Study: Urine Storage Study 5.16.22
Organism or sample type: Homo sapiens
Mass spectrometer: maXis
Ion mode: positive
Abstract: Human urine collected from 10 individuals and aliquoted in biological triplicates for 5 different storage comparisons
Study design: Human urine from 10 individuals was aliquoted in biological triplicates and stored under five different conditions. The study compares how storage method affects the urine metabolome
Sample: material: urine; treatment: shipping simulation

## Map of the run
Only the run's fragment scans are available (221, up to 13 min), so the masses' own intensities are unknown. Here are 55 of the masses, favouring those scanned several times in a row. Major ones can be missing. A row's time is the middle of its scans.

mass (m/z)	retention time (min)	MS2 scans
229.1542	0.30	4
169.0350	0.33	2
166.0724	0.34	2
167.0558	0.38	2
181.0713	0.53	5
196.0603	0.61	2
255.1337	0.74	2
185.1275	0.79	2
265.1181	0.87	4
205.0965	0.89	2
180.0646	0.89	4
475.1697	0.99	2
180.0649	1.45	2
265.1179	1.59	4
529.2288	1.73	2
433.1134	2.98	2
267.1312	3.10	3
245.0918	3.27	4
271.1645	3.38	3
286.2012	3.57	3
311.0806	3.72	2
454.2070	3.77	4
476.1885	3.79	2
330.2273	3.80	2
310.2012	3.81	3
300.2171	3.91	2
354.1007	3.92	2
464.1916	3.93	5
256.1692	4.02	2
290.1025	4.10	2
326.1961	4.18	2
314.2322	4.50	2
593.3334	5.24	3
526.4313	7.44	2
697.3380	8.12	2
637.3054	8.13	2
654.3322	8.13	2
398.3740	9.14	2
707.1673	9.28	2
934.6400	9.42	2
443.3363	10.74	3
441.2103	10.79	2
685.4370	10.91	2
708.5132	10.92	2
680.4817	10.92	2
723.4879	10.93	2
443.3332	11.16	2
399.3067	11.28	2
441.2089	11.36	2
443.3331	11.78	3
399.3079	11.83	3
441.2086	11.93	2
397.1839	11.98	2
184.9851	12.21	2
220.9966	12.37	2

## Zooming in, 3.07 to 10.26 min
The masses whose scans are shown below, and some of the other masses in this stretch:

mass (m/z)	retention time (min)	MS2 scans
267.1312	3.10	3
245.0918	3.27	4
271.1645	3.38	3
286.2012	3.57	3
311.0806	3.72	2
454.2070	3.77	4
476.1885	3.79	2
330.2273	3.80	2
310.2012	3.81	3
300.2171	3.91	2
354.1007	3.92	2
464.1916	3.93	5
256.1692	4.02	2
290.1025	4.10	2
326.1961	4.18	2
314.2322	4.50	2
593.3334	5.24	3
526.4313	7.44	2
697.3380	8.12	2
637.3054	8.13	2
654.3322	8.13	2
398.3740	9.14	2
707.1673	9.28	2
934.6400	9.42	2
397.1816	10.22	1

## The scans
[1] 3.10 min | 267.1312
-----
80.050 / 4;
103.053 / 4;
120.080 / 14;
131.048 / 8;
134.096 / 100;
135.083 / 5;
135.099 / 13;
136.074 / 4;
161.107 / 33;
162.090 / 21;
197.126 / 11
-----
Tentative composition C13H19N2O4+. This spectrum alone may not be enough to confirm it. Estimated probability 0.54.
Peak formulas, by exact mass:
- 197.126 C10H17N2O2+ (C3H2O2 lost)
- 162.090 C10H12NO+
- 161.107 C10H13N2+
- 136.074 C8H10NO+
- 134.096 C9H12N+
- 131.048 C9H7O+
- 120.080 C8H10N+
- 103.053 C8H7+
Candidates for C13H18N2O4 [M+H]+, with the chance of each:
- COC(=O)c1cc(NC(CC(C)C)C(=O)O)ccn1, p=9%
- COC(=O)c1ccc(NC(CC(C)C)C(=O)O)cn1 (in silico), p=8%
- something else, p=83%

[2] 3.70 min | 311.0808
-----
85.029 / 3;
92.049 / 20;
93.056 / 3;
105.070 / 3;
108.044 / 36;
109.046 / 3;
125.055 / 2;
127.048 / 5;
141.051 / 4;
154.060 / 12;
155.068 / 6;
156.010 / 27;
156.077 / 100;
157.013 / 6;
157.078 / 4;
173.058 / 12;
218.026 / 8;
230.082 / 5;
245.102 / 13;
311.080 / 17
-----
Likely Sulfadimethoxine, COc1cc(NS(=O)(=O)c2ccc(N)cc2)nc(OC)n1 (C12H14N4O4S, [M+H]+). Estimated probability 0.79.
Peak formulas, by exact mass:
- 311.080 C12H15N4O4S+ precursor
- 245.102 C12H13N4O2+ (H2O2S lost)
- 218.026 C11H8NO2S+ (CH7N3O2 lost)
- 156.077 C6H10N3O2+ (*Nc1cc(OC)nc(OC)n1)
- 156.010 C6H6NO2S+ (*S(=O)(=O)c1ccc(N)cc1)
- 155.068 C8H11O3+
- 154.060 C6H8N3O2+ (*Nc1cc(OC)nc(OC)n1)
- 127.048 C5H7N2O2+
- 108.044 C6H6NO+
- 92.049 C6H6N+ (*c1ccc(N)cc1)
Candidates for C12H14N4O4S [M+H]+, with the chance of each:
- Sulfadimethoxine, COc1cc(NS(=O)(=O)c2ccc(N)cc2)nc(OC)n1, p=79%
- sulphamoprine, COc1cc(OC)nc(NS(=O)(=O)c2ccc(N)cc2)n1, p=9%
- Sulfadoxine, COc1ncnc(NS(=O)(=O)c2ccc(N)cc2)c1OC, p=5%
- something else, p=7%

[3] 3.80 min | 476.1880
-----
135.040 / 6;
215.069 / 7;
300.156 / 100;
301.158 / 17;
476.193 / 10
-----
Tentative composition C22H31NNaO9+. Estimated probability 0.59. Likely class: Organooxygen compounds.
Peak formulas, by exact mass:
- 300.156 C16H23NNaO3+
- 215.069 C13H11O3+
- 135.040 C6H8NaO2+

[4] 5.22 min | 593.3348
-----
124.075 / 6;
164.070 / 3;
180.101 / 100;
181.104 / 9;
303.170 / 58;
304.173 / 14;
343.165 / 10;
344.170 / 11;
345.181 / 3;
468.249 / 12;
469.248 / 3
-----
[M+H]+ of C33H44N4O6; best candidate, uncertain: Urobilinogen, CCC1=C(C)C(Cc2[nH]c(Cc3[nH]c(CC4NC(=O)C(C)=C4CC)c(C)c3CCC(=O)O)c(CCC(=O)O)c2C)NC1=O. Estimated probability 0.65.
Peak formulas, by exact mass:
- 180.101 C10H14NO2+
- 124.075 C7H10NO+
Candidates for C33H44N4O6 [M+H]+, with the chance of each:
- Urobilinogen, CCC1=C(C)C(Cc2[nH]c(Cc3[nH]c(CC4NC(=O)C(C)=C4CC)c(C)c3CCC(=O)O)c(CCC(=O)O)c2C)NC1=O, p=65%
- CCC1=C(C)C(Cc2[nH]c(Cc3[nH]c(CC4NC(=O)C(CC)=C4C)c(C)c3CCC(=O)O)c(CCC(=O)O)c2C)NC1=O, p=6%
- something else, p=29%

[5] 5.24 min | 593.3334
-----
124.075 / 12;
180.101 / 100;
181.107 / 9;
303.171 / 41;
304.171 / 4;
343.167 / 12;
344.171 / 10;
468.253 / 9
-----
[M+H]+ of C33H44N4O6; best candidate, uncertain: Urobilinogen, CCC1=C(C)C(Cc2[nH]c(Cc3[nH]c(CC4NC(=O)C(C)=C4CC)c(C)c3CCC(=O)O)c(CCC(=O)O)c2C)NC1=O. Estimated probability 0.70.
Peak formulas, by exact mass:
- 468.253 C31H34NO3+
- 343.167 C24H23O2+
- 180.101 C10H14NO2+
- 124.075 C7H10NO+
Candidates for C33H44N4O6 [M+H]+, with the chance of each:
- Urobilinogen, CCC1=C(C)C(Cc2[nH]c(Cc3[nH]c(CC4NC(=O)C(C)=C4CC)c(C)c3CCC(=O)O)c(CCC(=O)O)c2C)NC1=O, p=70%
- CCC1=C(C)C(Cc2[nH]c(Cc3[nH]c(CC4NC(=O)C(CC)=C4C)c(C)c3CCC(=O)O)c(CCC(=O)O)c2C)NC1=O, p=6%
- something else, p=24%

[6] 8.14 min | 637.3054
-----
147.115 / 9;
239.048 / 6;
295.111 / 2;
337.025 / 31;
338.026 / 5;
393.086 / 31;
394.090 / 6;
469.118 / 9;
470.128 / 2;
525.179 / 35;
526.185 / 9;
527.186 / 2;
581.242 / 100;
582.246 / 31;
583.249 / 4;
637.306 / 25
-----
Tentative composition C33H51O8P2+. Estimated probability 0.58.
Peak formulas, by exact mass:
- 637.306 C33H51O8P2+ precursor
- 581.242 C29H43O8P2+ (C4H8 lost)
- 525.179 C25H35O8P2+
- 469.118 C21H27O8P2+
- 393.086 C15H23O8P2+
- 147.115 C11H15+
Candidates for C33H50O8P2 [M+H]+, with the chance of each:
- CC(C)(C)c1ccc(OP2(=O)OCC3(CO2)COP(=O)(Oc2ccc(C(C)(C)C)cc2C(C)(C)C)OC3)c(C(C)(C)C)c1, p=47%
- something else, p=53%

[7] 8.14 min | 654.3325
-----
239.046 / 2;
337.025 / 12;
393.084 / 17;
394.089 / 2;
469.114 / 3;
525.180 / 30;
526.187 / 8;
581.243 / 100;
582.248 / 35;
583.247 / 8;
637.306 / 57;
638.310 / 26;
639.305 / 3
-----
Tentative composition C33H54NO8P2+. This spectrum alone may not be enough to confirm it. Estimated probability 0.59.
Peak formulas, by exact mass:
- 637.306 C33H51O8P2+ (NH3 lost)
- 581.243 C29H43O8P2+ (C4H11N lost)
- 525.180 C25H35O8P2+
- 393.084 C15H23O8P2+
Candidates for C33H50O8P2 [M+NH4]+, with the chance of each:
- CC(C)(C)c1ccc(OP2(=O)OCC3(CO2)COP(=O)(Oc2ccc(C(C)(C)C)cc2C(C)(C)C)OC3)c(C(C)(C)C)c1, p=30%
- something else, p=70%

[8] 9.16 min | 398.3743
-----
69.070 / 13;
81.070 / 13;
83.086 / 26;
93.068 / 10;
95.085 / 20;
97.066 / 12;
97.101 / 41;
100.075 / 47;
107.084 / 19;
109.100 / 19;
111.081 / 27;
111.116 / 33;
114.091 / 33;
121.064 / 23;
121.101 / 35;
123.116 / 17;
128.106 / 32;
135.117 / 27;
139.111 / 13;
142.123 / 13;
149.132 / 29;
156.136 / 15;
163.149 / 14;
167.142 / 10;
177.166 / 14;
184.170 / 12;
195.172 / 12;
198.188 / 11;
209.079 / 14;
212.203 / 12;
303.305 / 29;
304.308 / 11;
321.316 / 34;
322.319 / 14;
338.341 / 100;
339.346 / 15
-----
Formula candidates: C23H48N3O2+ 0.24. By mass alone: 149.132 C11H17+, 142.123 C8H16NO+, 135.117 C10H15+, 123.116 C9H15+, 121.101 C9H13+, 111.116 C8H15+, 97.101 C7H13+, 95.085 C7H11+, 83.086 C6H11+, 81.070 C6H9+, 69.070 C5H9+.

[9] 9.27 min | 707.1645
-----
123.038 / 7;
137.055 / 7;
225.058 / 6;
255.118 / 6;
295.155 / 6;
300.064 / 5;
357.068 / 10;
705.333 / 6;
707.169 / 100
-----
Likely siloxane background ion. A better scan would help confirm this. Estimated probability 0.93.

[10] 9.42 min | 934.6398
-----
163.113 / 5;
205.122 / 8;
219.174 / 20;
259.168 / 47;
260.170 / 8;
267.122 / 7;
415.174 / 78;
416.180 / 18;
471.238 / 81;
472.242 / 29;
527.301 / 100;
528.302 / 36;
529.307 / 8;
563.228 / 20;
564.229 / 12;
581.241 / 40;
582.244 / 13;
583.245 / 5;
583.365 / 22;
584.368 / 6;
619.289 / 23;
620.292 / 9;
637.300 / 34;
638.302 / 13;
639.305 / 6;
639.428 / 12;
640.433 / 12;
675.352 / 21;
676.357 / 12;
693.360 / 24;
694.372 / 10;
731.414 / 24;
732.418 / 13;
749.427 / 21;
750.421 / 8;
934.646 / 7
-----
Tentative composition C56H88NO10+. A better scan would help confirm this. Estimated probability 0.80.
Peak formulas, by exact mass:
- 750.421 C43H60NO10+
- 749.427 C44H61O10+
- 693.360 C40H53O10+
- 637.300 C36H45O10+
- 415.174 C23H27O7+
- 267.122 C14H19O5+
- 259.168 C17H23O2+
- 219.174 C15H23O+
- 205.122 C13H17O2+

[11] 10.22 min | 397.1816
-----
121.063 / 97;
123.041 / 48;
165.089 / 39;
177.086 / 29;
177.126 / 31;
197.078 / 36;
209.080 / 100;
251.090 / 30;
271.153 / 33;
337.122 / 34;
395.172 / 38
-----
[M+H]+ of C21H26F2O5; best candidate, uncertain: CC12C=CC(=O)C=C1C(F)CC1C3CCC(O)(C(=O)CO)C3(C)CC(O)C12F. Estimated probability 0.55.
Peak formulas, by exact mass:
- 337.122 C18H19F2O4+ (C3H8O lost)
- 271.153 C14H23O5+
- 251.090 C13H15O5+
- 197.078 C10H13O4+
- 165.089 C10H13O2+
- 121.063 C8H9O+
Candidates for C21H26F2O5 [M+H]+, with the chance of each:
- CC12C=CC(=O)C=C1C(F)CC1C3CCC(O)(C(=O)CO)C3(C)CC(O)C12F, p=55%
- something else, p=45%

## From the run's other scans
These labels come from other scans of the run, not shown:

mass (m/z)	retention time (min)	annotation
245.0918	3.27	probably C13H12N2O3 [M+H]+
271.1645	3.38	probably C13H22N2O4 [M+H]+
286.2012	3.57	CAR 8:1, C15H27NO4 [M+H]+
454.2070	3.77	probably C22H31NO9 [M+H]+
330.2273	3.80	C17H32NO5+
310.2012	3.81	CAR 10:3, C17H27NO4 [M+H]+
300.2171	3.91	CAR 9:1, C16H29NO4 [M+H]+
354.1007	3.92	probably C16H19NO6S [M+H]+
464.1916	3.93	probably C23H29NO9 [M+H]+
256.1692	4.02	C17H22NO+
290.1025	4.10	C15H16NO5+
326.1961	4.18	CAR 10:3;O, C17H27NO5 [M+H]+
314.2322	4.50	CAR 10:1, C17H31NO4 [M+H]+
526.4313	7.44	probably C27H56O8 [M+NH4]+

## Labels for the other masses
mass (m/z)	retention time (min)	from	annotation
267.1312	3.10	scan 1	tentatively C13H19N2O4+
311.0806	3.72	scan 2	likely Sulfadimethoxine, C12H14N4O4S [M+H]+, often an added standard
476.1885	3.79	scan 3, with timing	probably [M+Na]+ of the molecule that gives 454.2070 (C22H31NO9)
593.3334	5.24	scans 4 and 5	tentatively Urobilinogen, C33H44N4O6 [M+H]+
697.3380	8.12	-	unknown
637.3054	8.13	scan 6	tentatively C33H51O8P2+
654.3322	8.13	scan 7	tentatively C33H54NO8P2+
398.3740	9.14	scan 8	unknown
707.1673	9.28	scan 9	probably a siloxane background ion
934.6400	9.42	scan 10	tentatively C56H88NO10+
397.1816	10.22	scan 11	tentatively CC12C=CC(=O)C=C1C(F)CC1C3CCC(O)(C(=O)CO)C3(C)CC(O)C12F, C21H26F2O5 [M+H]+

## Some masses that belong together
- At 3.77 min, 2 masses probably come from one molecule, C22H31NO9: 454.2070 [M+H]+ and 476.1885 [M+Na]+.